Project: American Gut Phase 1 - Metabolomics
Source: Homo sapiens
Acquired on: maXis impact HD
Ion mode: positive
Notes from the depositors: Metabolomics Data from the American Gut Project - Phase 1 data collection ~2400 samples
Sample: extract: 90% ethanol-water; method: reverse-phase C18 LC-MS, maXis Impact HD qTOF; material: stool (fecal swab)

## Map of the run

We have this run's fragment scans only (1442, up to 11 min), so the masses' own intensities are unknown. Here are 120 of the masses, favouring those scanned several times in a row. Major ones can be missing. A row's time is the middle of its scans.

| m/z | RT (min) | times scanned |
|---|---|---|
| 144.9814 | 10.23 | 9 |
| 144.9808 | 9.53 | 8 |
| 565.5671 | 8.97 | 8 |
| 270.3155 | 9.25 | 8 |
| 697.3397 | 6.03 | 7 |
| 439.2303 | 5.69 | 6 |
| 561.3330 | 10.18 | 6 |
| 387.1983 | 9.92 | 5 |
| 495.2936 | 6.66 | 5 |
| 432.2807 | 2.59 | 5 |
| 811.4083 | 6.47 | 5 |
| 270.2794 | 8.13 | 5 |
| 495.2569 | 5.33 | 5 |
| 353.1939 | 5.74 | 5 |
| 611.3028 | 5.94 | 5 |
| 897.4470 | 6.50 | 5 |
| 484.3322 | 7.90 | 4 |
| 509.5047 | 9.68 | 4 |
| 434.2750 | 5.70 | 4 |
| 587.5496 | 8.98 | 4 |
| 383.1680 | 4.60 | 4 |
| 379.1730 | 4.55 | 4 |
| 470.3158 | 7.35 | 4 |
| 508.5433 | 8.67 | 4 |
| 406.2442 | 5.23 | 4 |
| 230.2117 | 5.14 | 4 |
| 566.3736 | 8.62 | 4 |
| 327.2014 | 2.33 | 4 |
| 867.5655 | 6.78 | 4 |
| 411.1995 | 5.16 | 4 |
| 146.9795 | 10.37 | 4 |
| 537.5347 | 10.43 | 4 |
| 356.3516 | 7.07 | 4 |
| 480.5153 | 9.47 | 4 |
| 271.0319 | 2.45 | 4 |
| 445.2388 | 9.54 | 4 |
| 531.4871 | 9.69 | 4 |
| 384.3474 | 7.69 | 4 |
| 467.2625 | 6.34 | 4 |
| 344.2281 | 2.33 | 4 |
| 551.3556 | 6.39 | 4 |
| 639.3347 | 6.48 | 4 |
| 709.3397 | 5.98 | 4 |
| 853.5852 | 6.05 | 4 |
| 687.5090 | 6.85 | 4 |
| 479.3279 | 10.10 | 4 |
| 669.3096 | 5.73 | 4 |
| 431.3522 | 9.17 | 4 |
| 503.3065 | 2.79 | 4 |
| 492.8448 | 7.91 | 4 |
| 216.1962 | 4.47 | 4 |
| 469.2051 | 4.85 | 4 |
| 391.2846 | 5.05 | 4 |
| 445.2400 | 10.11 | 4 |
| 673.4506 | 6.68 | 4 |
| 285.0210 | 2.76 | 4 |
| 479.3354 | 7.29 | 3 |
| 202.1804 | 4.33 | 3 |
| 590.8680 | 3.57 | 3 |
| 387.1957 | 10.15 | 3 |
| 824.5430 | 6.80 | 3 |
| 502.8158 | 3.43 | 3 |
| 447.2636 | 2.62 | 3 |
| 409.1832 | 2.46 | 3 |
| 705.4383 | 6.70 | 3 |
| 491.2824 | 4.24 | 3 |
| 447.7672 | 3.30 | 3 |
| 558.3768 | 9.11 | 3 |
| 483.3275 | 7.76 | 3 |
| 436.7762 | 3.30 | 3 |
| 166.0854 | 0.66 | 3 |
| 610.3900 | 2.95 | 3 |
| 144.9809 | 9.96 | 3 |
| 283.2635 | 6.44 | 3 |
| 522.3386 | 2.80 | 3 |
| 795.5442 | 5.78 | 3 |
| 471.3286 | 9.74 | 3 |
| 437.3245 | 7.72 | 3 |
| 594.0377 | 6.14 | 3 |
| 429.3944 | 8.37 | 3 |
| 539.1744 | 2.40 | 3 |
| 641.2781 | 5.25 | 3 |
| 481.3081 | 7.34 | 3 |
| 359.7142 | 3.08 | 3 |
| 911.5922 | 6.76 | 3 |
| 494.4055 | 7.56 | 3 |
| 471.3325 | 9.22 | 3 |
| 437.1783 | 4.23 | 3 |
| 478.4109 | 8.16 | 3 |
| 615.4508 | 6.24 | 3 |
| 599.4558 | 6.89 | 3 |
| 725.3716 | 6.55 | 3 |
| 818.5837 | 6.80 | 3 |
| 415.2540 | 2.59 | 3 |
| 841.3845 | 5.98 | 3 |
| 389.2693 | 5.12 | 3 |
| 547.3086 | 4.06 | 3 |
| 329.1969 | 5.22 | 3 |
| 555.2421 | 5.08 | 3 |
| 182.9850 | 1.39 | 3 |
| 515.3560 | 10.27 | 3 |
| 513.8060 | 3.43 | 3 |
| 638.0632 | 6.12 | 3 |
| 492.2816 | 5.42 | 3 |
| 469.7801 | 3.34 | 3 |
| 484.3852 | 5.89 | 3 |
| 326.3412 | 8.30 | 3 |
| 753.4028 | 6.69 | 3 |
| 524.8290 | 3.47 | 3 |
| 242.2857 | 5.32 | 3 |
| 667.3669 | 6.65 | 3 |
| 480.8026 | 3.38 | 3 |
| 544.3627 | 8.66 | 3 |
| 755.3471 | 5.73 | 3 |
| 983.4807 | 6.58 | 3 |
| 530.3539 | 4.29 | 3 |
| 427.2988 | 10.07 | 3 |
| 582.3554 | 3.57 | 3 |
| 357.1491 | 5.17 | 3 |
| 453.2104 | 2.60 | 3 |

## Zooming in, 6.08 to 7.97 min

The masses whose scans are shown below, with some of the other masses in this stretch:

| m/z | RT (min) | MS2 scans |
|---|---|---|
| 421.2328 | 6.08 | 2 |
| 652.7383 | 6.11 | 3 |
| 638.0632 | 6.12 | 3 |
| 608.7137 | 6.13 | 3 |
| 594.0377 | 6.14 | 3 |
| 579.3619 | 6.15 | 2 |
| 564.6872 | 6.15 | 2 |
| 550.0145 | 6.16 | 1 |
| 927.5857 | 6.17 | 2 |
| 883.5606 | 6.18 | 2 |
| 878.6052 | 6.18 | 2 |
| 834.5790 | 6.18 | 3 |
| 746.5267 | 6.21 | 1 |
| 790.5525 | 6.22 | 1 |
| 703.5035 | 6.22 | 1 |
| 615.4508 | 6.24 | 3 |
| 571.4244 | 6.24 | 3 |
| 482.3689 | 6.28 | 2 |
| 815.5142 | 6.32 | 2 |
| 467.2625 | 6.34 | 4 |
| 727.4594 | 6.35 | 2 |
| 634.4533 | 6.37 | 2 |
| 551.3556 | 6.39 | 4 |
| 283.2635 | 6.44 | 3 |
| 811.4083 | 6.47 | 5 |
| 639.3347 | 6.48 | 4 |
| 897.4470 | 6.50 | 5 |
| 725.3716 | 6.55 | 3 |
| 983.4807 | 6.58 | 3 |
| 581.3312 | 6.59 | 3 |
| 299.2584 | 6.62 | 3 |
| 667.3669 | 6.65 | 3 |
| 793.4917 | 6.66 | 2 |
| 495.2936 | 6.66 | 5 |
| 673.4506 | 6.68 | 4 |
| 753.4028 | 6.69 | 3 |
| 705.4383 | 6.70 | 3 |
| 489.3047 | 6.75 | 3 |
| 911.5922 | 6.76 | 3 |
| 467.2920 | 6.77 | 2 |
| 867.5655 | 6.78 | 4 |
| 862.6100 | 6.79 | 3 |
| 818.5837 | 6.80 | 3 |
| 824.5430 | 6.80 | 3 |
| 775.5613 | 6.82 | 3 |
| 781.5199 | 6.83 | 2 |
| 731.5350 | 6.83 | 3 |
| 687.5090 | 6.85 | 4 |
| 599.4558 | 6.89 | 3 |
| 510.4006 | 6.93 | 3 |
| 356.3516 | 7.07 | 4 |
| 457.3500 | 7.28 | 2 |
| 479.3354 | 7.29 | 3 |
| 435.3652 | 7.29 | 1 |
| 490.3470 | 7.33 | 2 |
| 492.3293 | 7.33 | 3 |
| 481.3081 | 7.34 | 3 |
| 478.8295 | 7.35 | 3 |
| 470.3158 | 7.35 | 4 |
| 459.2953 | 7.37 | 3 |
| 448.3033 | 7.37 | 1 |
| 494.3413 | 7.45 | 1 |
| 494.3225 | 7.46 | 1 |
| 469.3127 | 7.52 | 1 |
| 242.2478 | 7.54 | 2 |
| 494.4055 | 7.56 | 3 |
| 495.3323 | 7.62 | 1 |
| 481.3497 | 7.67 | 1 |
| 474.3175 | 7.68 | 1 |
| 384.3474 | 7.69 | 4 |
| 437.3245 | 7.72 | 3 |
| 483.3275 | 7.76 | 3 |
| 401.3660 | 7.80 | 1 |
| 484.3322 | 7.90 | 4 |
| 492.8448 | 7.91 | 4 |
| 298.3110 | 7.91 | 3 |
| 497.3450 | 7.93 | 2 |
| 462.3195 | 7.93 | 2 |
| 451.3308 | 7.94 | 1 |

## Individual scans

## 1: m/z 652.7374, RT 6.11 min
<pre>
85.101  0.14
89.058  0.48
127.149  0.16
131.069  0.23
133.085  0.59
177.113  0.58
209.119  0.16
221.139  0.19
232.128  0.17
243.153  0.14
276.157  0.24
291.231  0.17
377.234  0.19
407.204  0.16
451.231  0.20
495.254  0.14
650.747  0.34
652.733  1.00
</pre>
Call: By mass alone: 85.101 C6H13+.

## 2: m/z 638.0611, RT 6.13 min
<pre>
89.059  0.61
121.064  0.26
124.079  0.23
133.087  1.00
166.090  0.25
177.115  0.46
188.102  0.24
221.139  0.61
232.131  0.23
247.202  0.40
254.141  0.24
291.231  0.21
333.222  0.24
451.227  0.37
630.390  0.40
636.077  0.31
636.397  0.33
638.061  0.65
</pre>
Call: By mass alone: 89.059 C4H9O2+. Often a marker: 89.059 (polyethylene glycol unit); isomers are possible.

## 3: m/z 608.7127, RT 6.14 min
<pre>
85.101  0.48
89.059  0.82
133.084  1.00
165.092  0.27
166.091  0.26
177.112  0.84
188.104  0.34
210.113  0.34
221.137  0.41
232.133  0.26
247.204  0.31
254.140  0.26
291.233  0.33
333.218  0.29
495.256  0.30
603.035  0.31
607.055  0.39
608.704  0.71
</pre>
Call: By mass alone: 89.059 C4H9O2+, 85.101 C6H13+. Often a marker: 89.059 (polyethylene glycol unit); isomers are possible.

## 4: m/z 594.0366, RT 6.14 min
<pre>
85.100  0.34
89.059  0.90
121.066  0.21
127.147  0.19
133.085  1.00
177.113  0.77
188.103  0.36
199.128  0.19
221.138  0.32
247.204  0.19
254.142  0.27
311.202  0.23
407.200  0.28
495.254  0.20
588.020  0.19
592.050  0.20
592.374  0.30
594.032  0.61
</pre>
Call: By mass alone: 89.059 C4H9O2+, 85.100 C6H13+. Often a marker: 89.059 (polyethylene glycol unit); isomers are possible.

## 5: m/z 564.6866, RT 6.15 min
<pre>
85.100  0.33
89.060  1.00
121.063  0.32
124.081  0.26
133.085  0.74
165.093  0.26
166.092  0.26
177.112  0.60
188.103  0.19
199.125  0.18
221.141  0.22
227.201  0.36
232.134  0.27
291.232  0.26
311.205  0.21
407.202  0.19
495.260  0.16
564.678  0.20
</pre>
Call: By mass alone: 89.060 C4H9O2+. Often a marker: 89.060 (polyethylene glycol unit); isomers are possible.

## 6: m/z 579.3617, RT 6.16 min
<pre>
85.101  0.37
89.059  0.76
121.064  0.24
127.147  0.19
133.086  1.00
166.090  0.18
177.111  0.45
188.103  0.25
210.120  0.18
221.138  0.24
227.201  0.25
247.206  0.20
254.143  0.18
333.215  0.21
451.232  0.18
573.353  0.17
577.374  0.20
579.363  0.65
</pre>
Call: By mass alone: 127.147 C9H19+, 89.059 C4H9O2+, 85.101 C6H13+. Often a marker: 89.059 (polyethylene glycol unit); isomers are possible.

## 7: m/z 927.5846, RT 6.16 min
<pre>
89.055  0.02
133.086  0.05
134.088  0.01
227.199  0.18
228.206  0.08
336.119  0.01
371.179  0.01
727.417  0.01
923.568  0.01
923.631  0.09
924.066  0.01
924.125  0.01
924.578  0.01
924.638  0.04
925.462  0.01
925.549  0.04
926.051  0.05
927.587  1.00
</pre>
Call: Ion formula probably C44H88NaO18+. This scan alone may not settle the call.

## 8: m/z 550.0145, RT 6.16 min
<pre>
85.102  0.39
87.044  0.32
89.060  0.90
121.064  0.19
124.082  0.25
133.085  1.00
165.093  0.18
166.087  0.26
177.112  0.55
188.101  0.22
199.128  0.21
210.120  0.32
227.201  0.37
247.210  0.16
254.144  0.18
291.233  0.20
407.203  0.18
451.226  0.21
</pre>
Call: By mass alone: 89.060 C4H9O2+, 87.044 C4H7O2+, 85.102 C6H13+. Often a marker: 89.060 (polyethylene glycol unit); isomers are possible.

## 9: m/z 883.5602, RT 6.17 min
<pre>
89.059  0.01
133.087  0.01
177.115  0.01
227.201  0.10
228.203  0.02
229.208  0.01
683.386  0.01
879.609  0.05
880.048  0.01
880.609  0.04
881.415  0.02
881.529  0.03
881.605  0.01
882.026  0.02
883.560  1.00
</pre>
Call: [M+Na]+ of C42H84O17; a weak lead is CCCCCCCCCCCC(=O)OCCOCCOCCOCCOCCOCCOCCOCCOCCOCCOCCOCCOCCOCCOCCO or something close to it.

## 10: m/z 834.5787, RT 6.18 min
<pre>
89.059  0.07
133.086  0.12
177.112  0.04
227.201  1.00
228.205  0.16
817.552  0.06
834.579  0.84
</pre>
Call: [M+NH4]+ of C40H80O16; probably CCCCCCCCCCCC(=O)OCCOCCOCCOCCOCCOCCOCCOCCOCCOCCOCCOCCOCCOCCO or a near isomer. Class: Fatty Acyls.
Peaks: 834.579: C40H84NO16+ precursor; 817.552: C40H81O16+; 227.201: C14H27O2+; 133.086: C6H13O3+; 89.059: C4H9O2+

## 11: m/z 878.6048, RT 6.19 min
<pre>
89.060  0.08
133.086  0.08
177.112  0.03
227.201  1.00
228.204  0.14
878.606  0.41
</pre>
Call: Appears at about the same time as scan 9, and the two masses fit one molecule, C42H84O17, as [M+Na]+ there and [M+NH4]+ here. [M+NH4]+ of C42H84O17; probably CCCCCCCCCCCC(=O)OCCOCCOCCOCCOCCOCCOCCOCCOCCOCCOCCOCCOCCOCCOCCO or a near isomer.
Peaks: 878.606: C42H88NO17+ precursor; 227.201: C14H27O2+; 133.086: C6H13O3+; 89.060: C4H9O2+

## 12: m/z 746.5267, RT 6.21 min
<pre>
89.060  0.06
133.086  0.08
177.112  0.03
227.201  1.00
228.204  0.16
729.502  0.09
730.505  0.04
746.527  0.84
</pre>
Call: [M+NH4]+ of C36H72O14; probably CCCCCCCCCCCC(=O)OCCOCCOCCOCCOCCOCCOCCOCCOCCOCCOCCOCCO or a near isomer.
Peaks: 746.527: C36H76NO14+ precursor; 729.502: C36H73O14+; 227.201: C14H27O2+; 133.086: C6H13O3+; 89.060: C4H9O2+

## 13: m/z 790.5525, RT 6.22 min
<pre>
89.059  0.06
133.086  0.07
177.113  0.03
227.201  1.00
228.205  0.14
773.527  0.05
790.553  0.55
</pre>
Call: [M+NH4]+ of C38H76O15; probably CCCCCCCCCCCC(=O)OCCOCCOCCOCCOCCOCCOCCOCCOCCOCCOCCOCCOCCO or a near isomer. Class: Fatty Acyls.
Peaks: 790.553: C38H80NO15+ precursor; 773.527: C38H77O15+; 227.201: C14H27O2+; 133.086: C6H13O3+; 89.059: C4H9O2+

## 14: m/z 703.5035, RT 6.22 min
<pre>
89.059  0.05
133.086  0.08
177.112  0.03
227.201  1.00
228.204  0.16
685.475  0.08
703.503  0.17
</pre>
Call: C34H72NO13+; most likely C34H68O13 as [M+NH4]+. No structure assigned. What was isolated is the M+1 isotope of that ion.

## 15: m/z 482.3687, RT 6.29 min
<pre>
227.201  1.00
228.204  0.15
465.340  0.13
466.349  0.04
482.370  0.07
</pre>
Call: [M+NH4]+ of C24H48O8; probably CCCCCCCCCCCC(=O)OCCOCCOCCOCCOCCOCCO or a near isomer. Class: Fatty Acyls.
Peaks: 482.370: C24H52NO8+ precursor; 465.340: C24H49O8+; 227.201: C14H27O2+

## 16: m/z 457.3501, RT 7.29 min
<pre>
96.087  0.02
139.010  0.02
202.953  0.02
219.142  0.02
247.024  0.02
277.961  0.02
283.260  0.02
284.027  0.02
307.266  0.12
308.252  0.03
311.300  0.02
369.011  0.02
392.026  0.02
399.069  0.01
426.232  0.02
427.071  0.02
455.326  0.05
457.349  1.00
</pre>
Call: Ion formula probably C26H49O6+. This scan alone may not settle the call.

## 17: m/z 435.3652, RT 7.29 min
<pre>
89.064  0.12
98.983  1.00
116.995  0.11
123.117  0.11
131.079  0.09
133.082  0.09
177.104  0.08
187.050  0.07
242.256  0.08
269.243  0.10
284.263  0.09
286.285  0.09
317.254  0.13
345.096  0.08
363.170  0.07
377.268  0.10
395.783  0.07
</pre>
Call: Ion formula probably C24H51O6+. This scan alone may not settle the call.

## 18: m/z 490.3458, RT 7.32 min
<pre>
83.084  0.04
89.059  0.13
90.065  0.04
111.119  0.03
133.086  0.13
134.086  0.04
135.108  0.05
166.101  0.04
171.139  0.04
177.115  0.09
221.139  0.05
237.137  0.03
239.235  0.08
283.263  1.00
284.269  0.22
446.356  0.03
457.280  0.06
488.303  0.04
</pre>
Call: By mass alone: 133.086 C6H13O3+, 89.059 C4H9O2+.

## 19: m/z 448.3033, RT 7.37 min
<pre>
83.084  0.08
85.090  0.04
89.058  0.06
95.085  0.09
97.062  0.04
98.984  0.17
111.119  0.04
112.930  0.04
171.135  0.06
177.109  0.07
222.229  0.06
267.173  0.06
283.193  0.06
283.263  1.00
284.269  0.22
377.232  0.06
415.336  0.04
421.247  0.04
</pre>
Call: Ion formula probably C26H42NO5+. This scan alone may not settle the call.
Peaks: 377.232: C22H33O5+; 283.263: C18H35O2+; 95.085: C7H11+

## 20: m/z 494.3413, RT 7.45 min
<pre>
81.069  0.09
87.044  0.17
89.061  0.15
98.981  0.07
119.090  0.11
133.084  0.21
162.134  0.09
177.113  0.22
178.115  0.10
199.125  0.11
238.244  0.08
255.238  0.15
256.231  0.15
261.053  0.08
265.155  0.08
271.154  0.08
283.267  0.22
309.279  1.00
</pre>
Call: By mass alone: 87.044 C4H7O2+, 81.069 C6H9+.

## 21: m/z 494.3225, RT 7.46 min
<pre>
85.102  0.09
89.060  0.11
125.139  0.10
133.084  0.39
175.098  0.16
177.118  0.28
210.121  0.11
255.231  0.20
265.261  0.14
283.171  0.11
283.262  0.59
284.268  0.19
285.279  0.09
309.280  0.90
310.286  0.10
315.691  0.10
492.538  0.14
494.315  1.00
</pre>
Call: Tentative formulas, best first: C26H44N3O6+ 0.12. By mass alone: 89.060 C4H9O2+.

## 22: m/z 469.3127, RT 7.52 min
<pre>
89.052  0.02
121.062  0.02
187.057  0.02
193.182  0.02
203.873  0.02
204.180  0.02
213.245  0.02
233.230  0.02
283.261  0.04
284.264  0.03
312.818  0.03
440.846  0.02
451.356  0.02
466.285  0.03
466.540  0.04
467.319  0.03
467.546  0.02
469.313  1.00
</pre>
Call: Ion formula probably C24H46NaO7+. Another ion of the same compound would help confirm this.

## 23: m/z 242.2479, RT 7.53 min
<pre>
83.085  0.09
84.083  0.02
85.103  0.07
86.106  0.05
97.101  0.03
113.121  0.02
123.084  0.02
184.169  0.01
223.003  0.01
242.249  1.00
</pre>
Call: Ion formula probably C15H32NO+. This scan alone may not settle the call.

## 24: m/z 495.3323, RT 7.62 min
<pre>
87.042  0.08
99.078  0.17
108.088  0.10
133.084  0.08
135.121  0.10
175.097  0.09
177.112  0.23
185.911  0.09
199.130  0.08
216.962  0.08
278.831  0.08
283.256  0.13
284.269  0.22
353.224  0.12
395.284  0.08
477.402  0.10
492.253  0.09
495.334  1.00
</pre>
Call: Ion formula probably C28H47O7+. This scan alone may not settle the call.

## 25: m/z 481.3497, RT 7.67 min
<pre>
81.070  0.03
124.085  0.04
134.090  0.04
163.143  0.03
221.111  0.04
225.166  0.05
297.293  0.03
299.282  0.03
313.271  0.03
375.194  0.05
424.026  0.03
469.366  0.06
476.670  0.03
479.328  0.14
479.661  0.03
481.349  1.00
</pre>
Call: Ion formula probably C26H50NaO6+. Another ion of the same compound would help confirm this.

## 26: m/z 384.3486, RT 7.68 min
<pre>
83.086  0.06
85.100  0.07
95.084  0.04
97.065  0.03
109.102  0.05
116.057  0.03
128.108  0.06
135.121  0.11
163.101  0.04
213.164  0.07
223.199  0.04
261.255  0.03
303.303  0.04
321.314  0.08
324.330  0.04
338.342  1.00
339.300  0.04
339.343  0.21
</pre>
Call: C23H46NO3+; most likely C23H45NO3 as [M+H]+. No structure assigned.
Peaks: 338.342: C22H44NO+; 321.314: C22H41O+; 303.303: C22H39+; 109.102: C8H13+; 85.100: C6H13+; 83.086: C6H11+

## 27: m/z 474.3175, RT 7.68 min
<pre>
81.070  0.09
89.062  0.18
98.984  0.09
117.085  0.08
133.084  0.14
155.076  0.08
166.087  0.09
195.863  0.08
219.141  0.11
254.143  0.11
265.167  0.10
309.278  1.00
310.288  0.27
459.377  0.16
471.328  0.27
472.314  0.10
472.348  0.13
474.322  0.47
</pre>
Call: Ion formula probably C26H45NNaO5+. Another ion of the same compound would help confirm this.
Peaks: 474.322: C26H45NNaO5+ precursor; 309.278: C20H37O2+; 265.167: C15H23NO3+•; 81.070: C6H9+

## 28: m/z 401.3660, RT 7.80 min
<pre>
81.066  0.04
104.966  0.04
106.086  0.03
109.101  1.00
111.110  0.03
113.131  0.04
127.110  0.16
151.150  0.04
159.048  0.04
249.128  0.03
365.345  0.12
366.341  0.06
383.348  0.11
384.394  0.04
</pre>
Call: Neutral losses: 2 H2O to 365.345. By mass alone: 109.101 C8H13+.

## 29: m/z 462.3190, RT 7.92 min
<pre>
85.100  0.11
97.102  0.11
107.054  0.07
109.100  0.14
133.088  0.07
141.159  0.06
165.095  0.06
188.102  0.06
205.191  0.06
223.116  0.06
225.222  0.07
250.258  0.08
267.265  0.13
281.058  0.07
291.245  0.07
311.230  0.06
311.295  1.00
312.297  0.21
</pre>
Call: Ion formula probably C27H44NO5+. This scan alone may not settle the call.
Peaks: 311.295: C20H39O2+; 225.222: C15H29O+; 109.100: C8H13+; 85.100: C6H13+
Ranked candidates for C27H40O5 [M+NH4]+: Nummularogenin, CC1CCC2(OC1)OC1CC3C4CCC5CC(O)C(=O)CC5(C)C4CC(=O)C3(C)C1C2C, p=7%; CC1CCC2(OC1)OC1CC3C4CCC5CC(O)CCC5(C)C4C(=O)C(=O)C3(C)C1C2C, p=6%; Kammogenin, CC1CCC2(OC1)OC1CC3C4CC=C5CC(O)C(O)CC5(C)C4CC(=O)C3(C)C1C2C, p=5%; CC1COC2(OC3CC4C5CCC6CC(O)CCC6(C)C5CC(=O)C4(C)C3C2C)C(=O)C1, p=3%; none of these, p=79%

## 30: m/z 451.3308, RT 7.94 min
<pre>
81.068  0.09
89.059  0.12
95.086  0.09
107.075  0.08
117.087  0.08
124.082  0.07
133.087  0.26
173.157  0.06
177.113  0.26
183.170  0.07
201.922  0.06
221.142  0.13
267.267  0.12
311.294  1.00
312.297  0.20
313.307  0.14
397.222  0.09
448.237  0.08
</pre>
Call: By mass alone: 89.059 C4H9O2+.

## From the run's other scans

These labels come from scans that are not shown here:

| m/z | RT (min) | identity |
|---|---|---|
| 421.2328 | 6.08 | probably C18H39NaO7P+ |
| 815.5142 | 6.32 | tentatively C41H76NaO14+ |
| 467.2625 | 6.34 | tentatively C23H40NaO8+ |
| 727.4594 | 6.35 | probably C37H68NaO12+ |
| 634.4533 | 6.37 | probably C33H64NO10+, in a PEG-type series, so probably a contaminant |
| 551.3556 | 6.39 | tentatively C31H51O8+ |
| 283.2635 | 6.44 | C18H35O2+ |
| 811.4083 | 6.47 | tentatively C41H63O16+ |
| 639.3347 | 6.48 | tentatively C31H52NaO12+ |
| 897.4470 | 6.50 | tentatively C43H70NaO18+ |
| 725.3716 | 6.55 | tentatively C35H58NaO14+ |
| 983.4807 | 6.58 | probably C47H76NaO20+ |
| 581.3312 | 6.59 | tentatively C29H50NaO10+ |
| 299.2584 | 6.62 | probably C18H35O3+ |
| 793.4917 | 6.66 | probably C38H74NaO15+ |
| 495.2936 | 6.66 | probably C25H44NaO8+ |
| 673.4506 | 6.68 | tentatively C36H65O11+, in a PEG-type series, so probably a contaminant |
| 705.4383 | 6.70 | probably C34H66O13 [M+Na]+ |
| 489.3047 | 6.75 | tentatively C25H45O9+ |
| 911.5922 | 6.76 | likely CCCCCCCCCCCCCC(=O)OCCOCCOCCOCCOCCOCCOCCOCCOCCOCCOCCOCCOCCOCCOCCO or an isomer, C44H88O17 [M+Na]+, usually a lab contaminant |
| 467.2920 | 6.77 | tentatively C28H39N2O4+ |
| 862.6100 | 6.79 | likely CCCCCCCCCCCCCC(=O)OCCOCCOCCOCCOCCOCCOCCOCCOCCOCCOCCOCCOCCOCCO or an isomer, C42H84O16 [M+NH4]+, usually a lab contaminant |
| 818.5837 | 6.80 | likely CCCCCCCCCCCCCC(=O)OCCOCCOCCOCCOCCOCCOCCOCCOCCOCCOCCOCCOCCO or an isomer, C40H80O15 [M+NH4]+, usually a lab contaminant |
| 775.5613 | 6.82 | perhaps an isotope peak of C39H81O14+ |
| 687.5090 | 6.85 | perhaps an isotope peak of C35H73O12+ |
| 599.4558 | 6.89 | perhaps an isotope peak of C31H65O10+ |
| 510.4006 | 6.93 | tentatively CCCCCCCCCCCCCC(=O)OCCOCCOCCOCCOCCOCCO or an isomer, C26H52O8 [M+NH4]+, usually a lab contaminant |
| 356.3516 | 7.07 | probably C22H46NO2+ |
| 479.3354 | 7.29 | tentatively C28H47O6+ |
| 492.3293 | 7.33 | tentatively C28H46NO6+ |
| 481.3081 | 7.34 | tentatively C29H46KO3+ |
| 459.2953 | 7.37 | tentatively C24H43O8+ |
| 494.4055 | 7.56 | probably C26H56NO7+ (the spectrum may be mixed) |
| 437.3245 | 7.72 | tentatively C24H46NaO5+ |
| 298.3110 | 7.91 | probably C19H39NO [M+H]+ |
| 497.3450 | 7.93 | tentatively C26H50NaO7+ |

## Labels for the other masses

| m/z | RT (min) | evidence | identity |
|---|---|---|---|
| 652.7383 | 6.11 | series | probably a PEG-type polymer or detergent, one of a series with steps of C2H4O |
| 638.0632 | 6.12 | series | probably a PEG-type polymer or detergent, one of a series with steps of C2H4O |
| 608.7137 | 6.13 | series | probably a PEG-type polymer or detergent, one of a series with steps of C2H4O |
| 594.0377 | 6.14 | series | probably a PEG-type polymer or detergent, one of a series with steps of C2H4O |
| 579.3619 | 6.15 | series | probably a PEG-type polymer or detergent, one of a series with steps of C2H4O |
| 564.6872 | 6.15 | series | probably a PEG-type polymer or detergent, one of a series with steps of C2H4O |
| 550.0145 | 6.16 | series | probably a PEG-type polymer or detergent, one of a series with steps of C2H4O |
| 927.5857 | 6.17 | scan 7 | tentatively C44H88NaO18+ |
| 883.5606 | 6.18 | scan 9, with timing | probably [M+Na]+ of the molecule that gives 878.6052 (C42H84O17), usually a lab contaminant |
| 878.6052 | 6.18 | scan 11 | likely CCCCCCCCCCCC(=O)OCCOCCOCCOCCOCCOCCOCCOCCOCCOCCOCCOCCOCCOCCOCCO or an isomer, C42H84O17 [M+NH4]+, usually a lab contaminant |
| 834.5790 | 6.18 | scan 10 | likely CCCCCCCCCCCC(=O)OCCOCCOCCOCCOCCOCCOCCOCCOCCOCCOCCOCCOCCOCCO or an isomer, C40H80O16 [M+NH4]+, usually a lab contaminant |
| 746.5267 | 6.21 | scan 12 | likely CCCCCCCCCCCC(=O)OCCOCCOCCOCCOCCOCCOCCOCCOCCOCCOCCOCCO or an isomer, C36H72O14 [M+NH4]+, usually a lab contaminant |
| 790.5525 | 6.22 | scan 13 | likely CCCCCCCCCCCC(=O)OCCOCCOCCOCCOCCOCCOCCOCCOCCOCCOCCOCCOCCO or an isomer, C38H76O15 [M+NH4]+, usually a lab contaminant |
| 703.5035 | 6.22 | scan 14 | perhaps an isotope peak of C34H72NO13+, in a PEG-type series, so probably a contaminant |
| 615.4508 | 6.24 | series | probably a PEG-type polymer or detergent, one of a series with steps of C2H4O |
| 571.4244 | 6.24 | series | probably a PEG-type polymer or detergent, one of a series with steps of C2H4O |
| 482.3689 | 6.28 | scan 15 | likely CCCCCCCCCCCC(=O)OCCOCCOCCOCCOCCOCCO or an isomer, C24H48O8 [M+NH4]+, usually a lab contaminant |
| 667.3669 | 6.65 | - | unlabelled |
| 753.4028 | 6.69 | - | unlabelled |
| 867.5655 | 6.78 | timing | probably [M+Na]+ of the molecule that gives 862.6100 (C42H84O16), usually a lab contaminant |
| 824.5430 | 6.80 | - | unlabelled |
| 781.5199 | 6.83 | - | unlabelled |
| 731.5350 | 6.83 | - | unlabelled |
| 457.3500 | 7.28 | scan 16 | tentatively C26H49O6+ |
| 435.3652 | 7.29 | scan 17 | tentatively C24H51O6+ |
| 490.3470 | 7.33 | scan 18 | unlabelled |
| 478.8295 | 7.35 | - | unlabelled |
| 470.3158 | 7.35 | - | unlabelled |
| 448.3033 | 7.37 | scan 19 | tentatively C26H42NO5+ |
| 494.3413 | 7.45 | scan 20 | unlabelled |
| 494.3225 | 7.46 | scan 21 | unlabelled |
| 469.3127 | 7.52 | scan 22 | tentatively C24H46NaO7+ |
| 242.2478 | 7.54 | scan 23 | tentatively C15H32NO+ |
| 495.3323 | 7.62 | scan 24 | tentatively C28H47O7+ |
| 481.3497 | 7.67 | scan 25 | tentatively C26H50NaO6+ |
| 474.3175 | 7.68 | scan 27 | tentatively C26H45NNaO5+ |
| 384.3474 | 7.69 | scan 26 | probably C23H45NO3 [M+H]+ |
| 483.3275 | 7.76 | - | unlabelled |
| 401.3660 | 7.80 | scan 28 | unlabelled |
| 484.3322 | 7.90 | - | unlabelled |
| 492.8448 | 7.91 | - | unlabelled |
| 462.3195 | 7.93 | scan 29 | tentatively C27H44NO5+ |
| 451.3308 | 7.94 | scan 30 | unlabelled |

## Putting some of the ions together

- At 6.18 min, 2 masses probably come from one molecule, likely CCCCCCCCCCCC(=O)OCCOCCOCCOCCOCCOCCOCCOCCOCCOCCOCCOCCOCCOCCOCCO or an isomer (C42H84O17), usually a lab contaminant: 878.6052 [M+NH4]+ and 883.5606 [M+Na]+.
- At 6.79 min, 2 masses probably come from one molecule, likely CCCCCCCCCCCCCC(=O)OCCOCCOCCOCCOCCOCCOCCOCCOCCOCCOCCOCCOCCOCCO or an isomer (C42H84O16), usually a lab contaminant: 862.6100 [M+NH4]+ and 867.5655 [M+Na]+.